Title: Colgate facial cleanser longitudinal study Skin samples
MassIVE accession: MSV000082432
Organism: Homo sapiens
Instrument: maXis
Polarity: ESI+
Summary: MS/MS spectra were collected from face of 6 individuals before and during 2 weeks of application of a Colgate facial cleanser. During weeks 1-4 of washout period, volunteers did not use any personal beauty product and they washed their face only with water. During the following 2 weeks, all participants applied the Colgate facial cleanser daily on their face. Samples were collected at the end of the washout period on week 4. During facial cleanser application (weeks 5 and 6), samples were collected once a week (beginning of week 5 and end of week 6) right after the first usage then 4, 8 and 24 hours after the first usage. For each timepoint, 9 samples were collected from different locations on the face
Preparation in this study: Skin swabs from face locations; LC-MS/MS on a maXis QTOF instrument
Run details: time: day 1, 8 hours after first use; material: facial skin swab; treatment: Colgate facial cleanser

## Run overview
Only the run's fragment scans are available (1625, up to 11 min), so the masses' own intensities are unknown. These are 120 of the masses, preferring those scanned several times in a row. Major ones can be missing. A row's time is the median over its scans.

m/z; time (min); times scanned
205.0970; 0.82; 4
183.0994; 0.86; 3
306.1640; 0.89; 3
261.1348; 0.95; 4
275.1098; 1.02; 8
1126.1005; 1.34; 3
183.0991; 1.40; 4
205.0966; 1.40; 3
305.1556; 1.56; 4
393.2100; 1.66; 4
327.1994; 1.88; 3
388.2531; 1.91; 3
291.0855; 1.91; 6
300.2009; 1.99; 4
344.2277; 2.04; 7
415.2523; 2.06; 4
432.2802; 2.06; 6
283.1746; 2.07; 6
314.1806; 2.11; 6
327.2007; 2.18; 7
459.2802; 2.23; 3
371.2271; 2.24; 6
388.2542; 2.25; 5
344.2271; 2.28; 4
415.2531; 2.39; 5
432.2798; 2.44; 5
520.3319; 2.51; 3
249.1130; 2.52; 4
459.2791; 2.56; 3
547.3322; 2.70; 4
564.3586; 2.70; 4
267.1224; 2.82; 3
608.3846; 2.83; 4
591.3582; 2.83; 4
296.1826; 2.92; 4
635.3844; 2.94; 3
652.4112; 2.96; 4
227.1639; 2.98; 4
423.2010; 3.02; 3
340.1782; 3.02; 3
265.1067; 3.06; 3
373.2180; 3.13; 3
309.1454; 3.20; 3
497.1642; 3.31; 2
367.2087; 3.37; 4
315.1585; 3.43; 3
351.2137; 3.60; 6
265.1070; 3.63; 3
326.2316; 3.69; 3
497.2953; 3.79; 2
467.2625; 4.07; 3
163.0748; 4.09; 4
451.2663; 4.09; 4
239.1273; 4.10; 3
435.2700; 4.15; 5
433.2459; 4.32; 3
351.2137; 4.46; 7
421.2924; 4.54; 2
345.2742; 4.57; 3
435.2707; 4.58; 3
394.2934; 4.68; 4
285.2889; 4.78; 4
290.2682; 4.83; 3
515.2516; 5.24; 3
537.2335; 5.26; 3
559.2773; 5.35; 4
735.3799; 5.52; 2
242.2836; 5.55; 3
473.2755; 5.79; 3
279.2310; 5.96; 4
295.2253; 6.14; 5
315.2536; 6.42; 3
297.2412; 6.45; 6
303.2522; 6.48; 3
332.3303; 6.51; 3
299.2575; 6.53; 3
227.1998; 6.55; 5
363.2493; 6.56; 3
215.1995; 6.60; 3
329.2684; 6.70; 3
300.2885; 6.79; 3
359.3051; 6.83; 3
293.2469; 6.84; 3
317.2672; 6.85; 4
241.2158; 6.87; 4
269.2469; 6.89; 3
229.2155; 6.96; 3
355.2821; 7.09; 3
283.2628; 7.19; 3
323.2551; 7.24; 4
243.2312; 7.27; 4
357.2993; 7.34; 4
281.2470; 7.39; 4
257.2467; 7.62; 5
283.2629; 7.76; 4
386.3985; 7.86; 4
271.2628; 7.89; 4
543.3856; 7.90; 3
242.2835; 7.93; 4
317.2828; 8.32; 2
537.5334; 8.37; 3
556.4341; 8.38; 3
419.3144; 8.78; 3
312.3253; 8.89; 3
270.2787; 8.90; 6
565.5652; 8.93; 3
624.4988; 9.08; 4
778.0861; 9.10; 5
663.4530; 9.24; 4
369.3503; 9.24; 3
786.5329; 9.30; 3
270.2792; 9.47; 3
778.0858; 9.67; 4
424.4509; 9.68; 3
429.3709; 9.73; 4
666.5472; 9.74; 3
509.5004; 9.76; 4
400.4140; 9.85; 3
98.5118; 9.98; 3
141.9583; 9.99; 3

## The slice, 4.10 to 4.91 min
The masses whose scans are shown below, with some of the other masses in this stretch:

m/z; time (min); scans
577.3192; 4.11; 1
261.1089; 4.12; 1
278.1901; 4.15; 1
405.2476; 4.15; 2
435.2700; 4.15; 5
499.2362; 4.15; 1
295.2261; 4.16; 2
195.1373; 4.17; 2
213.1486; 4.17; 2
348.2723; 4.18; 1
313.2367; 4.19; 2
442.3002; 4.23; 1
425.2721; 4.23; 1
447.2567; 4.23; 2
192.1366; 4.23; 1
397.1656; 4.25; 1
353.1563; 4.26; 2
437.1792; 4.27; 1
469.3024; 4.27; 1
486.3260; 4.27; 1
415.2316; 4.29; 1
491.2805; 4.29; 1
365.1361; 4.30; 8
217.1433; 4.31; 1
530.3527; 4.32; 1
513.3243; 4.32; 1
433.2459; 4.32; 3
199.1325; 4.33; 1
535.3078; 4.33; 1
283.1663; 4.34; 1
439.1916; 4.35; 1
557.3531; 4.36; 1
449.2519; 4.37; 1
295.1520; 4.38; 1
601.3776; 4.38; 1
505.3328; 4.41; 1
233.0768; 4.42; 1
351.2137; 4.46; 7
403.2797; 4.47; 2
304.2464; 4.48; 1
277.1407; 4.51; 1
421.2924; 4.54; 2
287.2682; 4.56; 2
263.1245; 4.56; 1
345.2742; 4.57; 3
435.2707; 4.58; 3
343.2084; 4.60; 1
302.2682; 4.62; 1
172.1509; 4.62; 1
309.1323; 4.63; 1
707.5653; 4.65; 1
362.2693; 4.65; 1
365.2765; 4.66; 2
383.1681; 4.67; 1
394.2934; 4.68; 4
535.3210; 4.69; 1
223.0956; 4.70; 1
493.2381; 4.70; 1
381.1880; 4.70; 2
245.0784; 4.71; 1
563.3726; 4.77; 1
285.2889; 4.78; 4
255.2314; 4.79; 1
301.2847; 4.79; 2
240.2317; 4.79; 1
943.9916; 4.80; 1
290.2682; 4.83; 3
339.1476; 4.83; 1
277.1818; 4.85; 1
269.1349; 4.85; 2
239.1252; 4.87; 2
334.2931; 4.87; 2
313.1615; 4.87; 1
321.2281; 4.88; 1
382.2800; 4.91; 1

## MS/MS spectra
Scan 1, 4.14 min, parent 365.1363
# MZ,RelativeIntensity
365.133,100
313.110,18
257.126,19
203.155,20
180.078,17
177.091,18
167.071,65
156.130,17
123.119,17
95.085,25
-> Ion formula probably C20H22NaO5+. This ion alone may not settle the call.

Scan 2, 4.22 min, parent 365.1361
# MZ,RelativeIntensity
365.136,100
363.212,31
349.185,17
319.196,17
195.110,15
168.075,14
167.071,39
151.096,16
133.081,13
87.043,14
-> Composition C20H22NaO5+; not identified further. This ion alone may not settle the call.

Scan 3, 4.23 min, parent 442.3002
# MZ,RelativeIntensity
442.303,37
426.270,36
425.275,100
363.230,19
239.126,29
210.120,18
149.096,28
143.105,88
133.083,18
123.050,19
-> Mass differences fit NH3 to 425.275.

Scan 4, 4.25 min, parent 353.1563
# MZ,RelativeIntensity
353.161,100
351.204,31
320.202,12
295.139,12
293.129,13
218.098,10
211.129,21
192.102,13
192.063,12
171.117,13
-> Low-mass fragments fit 171.117 C13H15+.

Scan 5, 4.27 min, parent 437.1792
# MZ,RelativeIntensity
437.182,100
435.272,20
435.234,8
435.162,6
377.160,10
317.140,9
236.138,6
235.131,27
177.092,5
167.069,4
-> Ion formula probably C20H30NaO9+. A better scan would help confirm this.

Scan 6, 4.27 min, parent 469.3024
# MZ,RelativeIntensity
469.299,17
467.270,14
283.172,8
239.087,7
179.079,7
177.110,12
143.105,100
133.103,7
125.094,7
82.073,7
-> Ion formula probably C22H45O10+. A better scan would help confirm this. (p = 0.75).
Peak assignments: 143.105 = C8H15O2+; 283.172 = C12H27O7+ (loss of C10H18O3); 469.299 = precursor
Chance of each structure for C22H44O10 [M+H]+: 0.10 CCC(C)(C)C(=O)OCCOCCOCCOCCOCCOCCOCCOCCO; 0.03 CCCCCC(=O)OCCOCCOCCOCCOCCOCCOCCOCCO; 0.87 other

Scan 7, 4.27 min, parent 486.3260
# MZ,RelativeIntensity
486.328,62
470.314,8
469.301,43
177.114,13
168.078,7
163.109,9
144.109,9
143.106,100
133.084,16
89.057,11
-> Ion formula probably C22H48NO10+. This ion alone may not settle the call. (p = 0.63).
Peak assignments: 143.106 = C8H15O2+; 469.301 = C22H45O10+ (loss of NH3); 486.328 = precursor

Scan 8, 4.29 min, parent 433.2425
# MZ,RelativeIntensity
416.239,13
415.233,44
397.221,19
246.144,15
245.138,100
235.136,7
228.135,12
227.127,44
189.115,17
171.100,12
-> Ion formula probably C21H37O9+.
Peak assignments: 171.100 = C9H15O3+; 227.127 = C12H19O4+; 245.138 = C12H21O5+ (loss of C9H16O4); 397.221 = C21H33O7+ (loss of 2 H2O); 415.233 = C21H35O8+ (loss of H2O)

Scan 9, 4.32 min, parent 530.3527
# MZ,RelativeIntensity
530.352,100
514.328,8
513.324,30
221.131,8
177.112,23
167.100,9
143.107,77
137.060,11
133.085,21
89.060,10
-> Ion formula probably C24H52NO11+. A better scan would help confirm this. (p = 0.83).
Peak assignments: 89.060 = C4H9O2+; 133.085 = C6H13O3+; 137.060 = C8H9O2+; 143.107 = C8H15O2+; 177.112 = C8H17O4+; 221.131 = C17H17+; 513.324 = C24H49O11+ (loss of NH3); 530.352 = precursor

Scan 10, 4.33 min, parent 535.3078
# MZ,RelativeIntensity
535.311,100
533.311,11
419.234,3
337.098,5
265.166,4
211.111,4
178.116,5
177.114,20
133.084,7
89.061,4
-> Ion formula probably C24H48NaO11+. This ion alone may not settle the call.

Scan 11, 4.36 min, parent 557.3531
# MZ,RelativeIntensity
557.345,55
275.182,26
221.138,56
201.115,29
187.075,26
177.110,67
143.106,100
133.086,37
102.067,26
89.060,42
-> Low-mass fragments fit 89.060 C4H9O2+. Commonly read as 89.060 (polyethylene glycol unit), though other structures fit.

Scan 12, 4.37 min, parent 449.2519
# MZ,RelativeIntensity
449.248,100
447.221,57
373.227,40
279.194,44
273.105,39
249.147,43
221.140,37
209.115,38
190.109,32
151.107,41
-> Low-mass fragments fit 151.107 C5H15N2O3+.

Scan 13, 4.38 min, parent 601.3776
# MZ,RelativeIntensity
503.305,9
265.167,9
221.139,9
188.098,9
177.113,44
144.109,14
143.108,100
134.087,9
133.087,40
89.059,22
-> Ion formula probably C28H57O13+. (p = 0.63).
Peak assignments: 89.059 = C4H9O2+; 133.087 = C6H13O3+; 143.108 = C8H15O2+; 177.113 = C8H17O4+; 221.139 = C10H21O5+; 503.305 = C22H47O12+ (loss of C6H10O)

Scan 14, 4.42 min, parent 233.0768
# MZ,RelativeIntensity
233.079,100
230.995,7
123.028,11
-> Ion formula probably C11H14NaO4+. A better scan would help confirm this.

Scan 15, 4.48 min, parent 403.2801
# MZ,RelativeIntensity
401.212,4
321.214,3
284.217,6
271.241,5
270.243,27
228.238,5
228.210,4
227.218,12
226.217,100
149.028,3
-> Ion formula probably C20H39N2O6+. (p = 0.67).
Peak assignments: 226.217 = C14H28NO+ (loss of C6H11NO5); 270.243 = C16H32NO2+ (loss of C4H7NO4)
Chance of each structure for C20H38N2O6 [M+H]+: 0.28 CCCCCCCCCCCC(=O)N(CCO)CCN(CC(=O)O)CC(=O)O; 0.10 CCCCCCCCCCCC(=O)NCCN(CCOCC(=O)O)CC(=O)O; 0.62 other

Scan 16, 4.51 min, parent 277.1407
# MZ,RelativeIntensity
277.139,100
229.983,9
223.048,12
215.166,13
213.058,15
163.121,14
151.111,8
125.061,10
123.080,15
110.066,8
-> Ion formula probably C14H22NaO4+. A better scan would help confirm this.

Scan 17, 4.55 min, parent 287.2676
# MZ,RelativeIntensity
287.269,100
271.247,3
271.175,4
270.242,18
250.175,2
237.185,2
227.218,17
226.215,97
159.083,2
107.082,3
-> Ion formula probably C16H35N2O2+. A better scan would help confirm this. (p = 0.79).
Peak assignments: 226.215 = C14H28NO+ (loss of C2H7NO); 270.242 = C16H32NO2+ (loss of NH3); 287.269 = precursor

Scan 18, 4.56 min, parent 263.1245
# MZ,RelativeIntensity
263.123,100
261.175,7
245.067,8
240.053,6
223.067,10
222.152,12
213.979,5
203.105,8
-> Ion formula probably C13H20NaO4+. A better scan would help confirm this.

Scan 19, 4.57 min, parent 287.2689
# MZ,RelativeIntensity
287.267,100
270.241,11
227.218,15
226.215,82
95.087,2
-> Ion C16H35N2O2+, likely [M+H]+ of C16H34N2O2; structure open. (p = 0.99).
Peak assignments: 226.215 = C14H28NO+ (loss of C2H7NO); 270.241 = C16H32NO2+ (loss of NH3); 287.267 = precursor
Chance of each structure for C16H34N2O2 [M+H]+: 0.47 N-[2-(2-hydroxyethylamino)ethyl]dodecanamide, CCCCCCCCCCCC(=O)NCCNCCO; 0.05 N-(2-aminoethyl)-N-(2-hydroxyethyl)dodecanamide, CCCCCCCCCCCC(=O)N(CCN)CCO; 0.48 other

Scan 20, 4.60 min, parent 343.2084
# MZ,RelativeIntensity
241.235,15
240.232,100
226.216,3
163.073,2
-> Ion formula probably C16H32NaO6+. This ion alone may not settle the call. Much of the strong signal is not assigned to this ion.

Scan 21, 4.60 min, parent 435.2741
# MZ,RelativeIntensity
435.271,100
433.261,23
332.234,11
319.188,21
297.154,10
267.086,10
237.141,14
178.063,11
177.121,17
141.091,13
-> Ion formula probably C25H39O6+. A better scan would help confirm this.

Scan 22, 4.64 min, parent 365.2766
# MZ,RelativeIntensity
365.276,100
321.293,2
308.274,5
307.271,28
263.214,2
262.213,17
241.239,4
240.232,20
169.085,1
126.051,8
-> [M+Na]+ of C19H38N2O3: Lauramidopropyl betaine, CCCCCCCCCCCC(=O)NCCC[N+](C)(C)CC(=O)[O-], or an isomer much like it. (p = 0.90). Class: Carboxylic acids and derivatives.
Peak assignments: 169.085 = C9H13O3+; 240.232 = C15H30NO+ (loss of C4H8NNaO2); 262.213 = C15H29NNaO+ (loss of C4H9NO2); 307.271 = C17H36N2NaO+ (loss of C2H2O2); 365.276 = precursor

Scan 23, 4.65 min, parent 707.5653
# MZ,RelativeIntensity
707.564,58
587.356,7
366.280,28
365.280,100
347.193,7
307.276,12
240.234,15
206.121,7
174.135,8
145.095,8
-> Elutes with scan 22, and the two masses fit one molecule, C19H38N2O3, as [M+Na]+ there and [2M+Na]+ here. That would make the ion C38H76N4NaO6+.
Peak assignments: 240.234 = C15H30NO+; 307.276 = C19H35N2O+; 707.564 = precursor

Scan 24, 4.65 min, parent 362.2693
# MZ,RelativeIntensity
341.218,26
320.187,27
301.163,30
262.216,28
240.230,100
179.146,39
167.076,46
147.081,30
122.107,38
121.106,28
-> Ion formula probably C22H36NO3+. Much of the strong signal is not assigned to this ion.

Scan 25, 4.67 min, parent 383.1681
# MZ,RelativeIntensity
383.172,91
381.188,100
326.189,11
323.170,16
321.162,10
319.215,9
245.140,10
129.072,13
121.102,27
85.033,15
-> Low-mass fragments fit 121.102 C9H13+.

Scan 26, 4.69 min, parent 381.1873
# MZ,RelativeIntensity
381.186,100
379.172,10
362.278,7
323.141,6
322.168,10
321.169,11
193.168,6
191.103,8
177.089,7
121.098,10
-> Ion formula probably C18H30NaO7+.

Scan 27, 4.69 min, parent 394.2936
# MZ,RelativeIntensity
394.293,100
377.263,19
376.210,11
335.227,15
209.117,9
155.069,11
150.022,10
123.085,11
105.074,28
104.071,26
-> Ion formula probably C23H40NO4+. A better scan would help confirm this.

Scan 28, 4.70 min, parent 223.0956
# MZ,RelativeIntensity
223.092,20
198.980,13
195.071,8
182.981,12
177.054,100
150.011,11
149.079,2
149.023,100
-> [M+H]+ of C12H14O4; best candidate, uncertain: Diethyl phthalate, CCOC(=O)c1ccccc1C(=O)OCC. (p = 0.61).
Peak assignments: 149.023 = C8H5O3+ (loss of C4H10O); 177.054 = C10H9O3+ (loss of C2H6O)
Chance of each structure for C12H14O4 [M+H]+: 0.61 Diethyl phthalate, CCOC(=O)c1ccccc1C(=O)OCC; 0.39 other

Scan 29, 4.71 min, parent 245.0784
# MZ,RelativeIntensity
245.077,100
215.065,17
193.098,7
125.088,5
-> Comes out with scan 28, and the two masses fit one molecule, C12H14O4, as [M+H]+ there and [M+Na]+ here. So this ion is probably C12H14NaO4+.

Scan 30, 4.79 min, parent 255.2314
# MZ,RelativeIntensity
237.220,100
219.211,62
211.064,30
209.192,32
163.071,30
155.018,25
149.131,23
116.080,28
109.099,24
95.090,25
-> Ion C16H31O2+, likely [M+H]+ of C16H30O2; structure open.

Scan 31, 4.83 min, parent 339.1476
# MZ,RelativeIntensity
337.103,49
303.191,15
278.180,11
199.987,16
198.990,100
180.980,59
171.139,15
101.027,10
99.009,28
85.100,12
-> Low-mass fragments fit 171.139 C10H19O2+, 99.009 C4H3O3+, 85.100 C6H13+.

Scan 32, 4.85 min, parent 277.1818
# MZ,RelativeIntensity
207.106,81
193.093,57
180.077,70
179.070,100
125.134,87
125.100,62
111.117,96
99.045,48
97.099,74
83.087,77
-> Ion formula probably C14H29O3S+. A better scan would help confirm this. Much of the strong signal is not assigned to this ion.

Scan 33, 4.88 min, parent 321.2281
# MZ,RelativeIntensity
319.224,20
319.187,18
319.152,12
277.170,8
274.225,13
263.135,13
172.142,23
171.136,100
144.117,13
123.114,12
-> Composition C16H33O6+; not identified further. A better scan would help confirm this. Much of the strong signal is not assigned to this ion.

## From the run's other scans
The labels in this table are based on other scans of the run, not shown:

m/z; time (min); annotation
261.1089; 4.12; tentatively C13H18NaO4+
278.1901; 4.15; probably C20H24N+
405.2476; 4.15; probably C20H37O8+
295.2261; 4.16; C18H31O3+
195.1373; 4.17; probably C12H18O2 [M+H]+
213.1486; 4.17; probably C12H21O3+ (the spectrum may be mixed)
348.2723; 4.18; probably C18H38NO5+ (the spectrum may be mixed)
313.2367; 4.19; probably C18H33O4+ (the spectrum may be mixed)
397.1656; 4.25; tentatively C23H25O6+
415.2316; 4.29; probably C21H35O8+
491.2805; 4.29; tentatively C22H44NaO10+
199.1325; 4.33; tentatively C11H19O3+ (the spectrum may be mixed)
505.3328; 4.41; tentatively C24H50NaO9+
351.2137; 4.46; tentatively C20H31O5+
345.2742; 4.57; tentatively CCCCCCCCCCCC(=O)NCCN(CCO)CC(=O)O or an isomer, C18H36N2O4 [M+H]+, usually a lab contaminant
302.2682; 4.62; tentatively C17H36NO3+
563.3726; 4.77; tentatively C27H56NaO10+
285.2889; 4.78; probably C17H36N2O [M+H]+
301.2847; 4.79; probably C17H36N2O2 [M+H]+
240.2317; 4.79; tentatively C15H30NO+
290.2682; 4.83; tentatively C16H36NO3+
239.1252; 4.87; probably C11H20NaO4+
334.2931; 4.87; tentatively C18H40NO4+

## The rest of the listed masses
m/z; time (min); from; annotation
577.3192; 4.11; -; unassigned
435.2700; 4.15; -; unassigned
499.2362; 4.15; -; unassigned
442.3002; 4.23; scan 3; unassigned
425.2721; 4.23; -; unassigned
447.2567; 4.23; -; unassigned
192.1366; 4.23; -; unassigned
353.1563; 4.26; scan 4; unassigned
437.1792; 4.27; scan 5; tentatively C20H30NaO9+
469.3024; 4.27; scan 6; tentatively C22H45O10+
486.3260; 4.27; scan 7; tentatively C22H48NO10+
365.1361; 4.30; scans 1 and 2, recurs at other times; tentatively C20H22NaO5+ (perhaps background, or a peak's tail)
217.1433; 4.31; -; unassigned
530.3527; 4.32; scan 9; tentatively C24H52NO11+
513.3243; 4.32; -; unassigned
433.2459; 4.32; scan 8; tentatively C21H37O9+
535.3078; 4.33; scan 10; tentatively C24H48NaO11+
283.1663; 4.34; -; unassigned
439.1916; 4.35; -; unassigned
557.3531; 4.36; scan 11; unassigned
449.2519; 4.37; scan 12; unassigned
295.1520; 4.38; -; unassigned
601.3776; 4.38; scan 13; tentatively C28H57O13+
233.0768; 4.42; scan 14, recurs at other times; tentatively C11H14NaO4+ (perhaps background, or a peak's tail)
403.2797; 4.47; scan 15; tentatively C20H39N2O6+
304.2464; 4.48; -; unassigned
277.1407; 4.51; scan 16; tentatively C14H22NaO4+
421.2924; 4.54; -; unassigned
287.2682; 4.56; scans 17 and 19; probably C16H34N2O2 [M+H]+
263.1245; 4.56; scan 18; tentatively C13H20NaO4+
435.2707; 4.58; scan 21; tentatively C25H39O6+
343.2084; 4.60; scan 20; tentatively C16H32NaO6+ (the spectrum may be mixed)
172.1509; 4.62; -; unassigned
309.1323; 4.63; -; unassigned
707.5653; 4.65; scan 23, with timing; probably [2M+Na]+ of the molecule that gives 365.2765 (Lauramidopropyl betaine or an isomer), usually a lab contaminant
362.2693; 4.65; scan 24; tentatively C22H36NO3+ (the spectrum may be mixed)
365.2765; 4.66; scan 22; Lauramidopropyl betaine or an isomer, C19H38N2O3 [M+Na]+, usually a lab contaminant
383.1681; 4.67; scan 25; unassigned
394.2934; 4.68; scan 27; tentatively C23H40NO4+
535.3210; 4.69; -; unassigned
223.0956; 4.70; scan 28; tentatively Diethyl phthalate, C12H14O4 [M+H]+, usually a lab contaminant
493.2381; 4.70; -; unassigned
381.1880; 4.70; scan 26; tentatively C18H30NaO7+
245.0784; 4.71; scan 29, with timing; probably [M+Na]+ of the molecule that gives 223.0956 (tentatively Diethyl phthalate), usually a lab contaminant
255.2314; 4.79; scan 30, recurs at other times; probably C16H30O2 [M+H]+ (perhaps background, or a peak's tail)
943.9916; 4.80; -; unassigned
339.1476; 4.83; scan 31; unassigned
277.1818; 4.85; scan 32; tentatively C14H29O3S+ (the spectrum may be mixed)
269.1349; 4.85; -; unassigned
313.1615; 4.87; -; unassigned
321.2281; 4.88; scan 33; probably C16H33O6+ (the spectrum may be mixed)
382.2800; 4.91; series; likely a PEG-type polymer or detergent, in a series with steps of C2H4O

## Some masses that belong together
- At 4.66 min, 2 masses probably come from one molecule, Lauramidopropyl betaine or an isomer (C19H38N2O3), usually a lab contaminant: 365.2765 [M+Na]+ and 707.5653 [2M+Na]+.
- At 4.70 min, 2 masses probably come from one molecule, tentatively Diethyl phthalate (C12H14O4), usually a lab contaminant: 223.0956 [M+H]+ and 245.0784 [M+Na]+.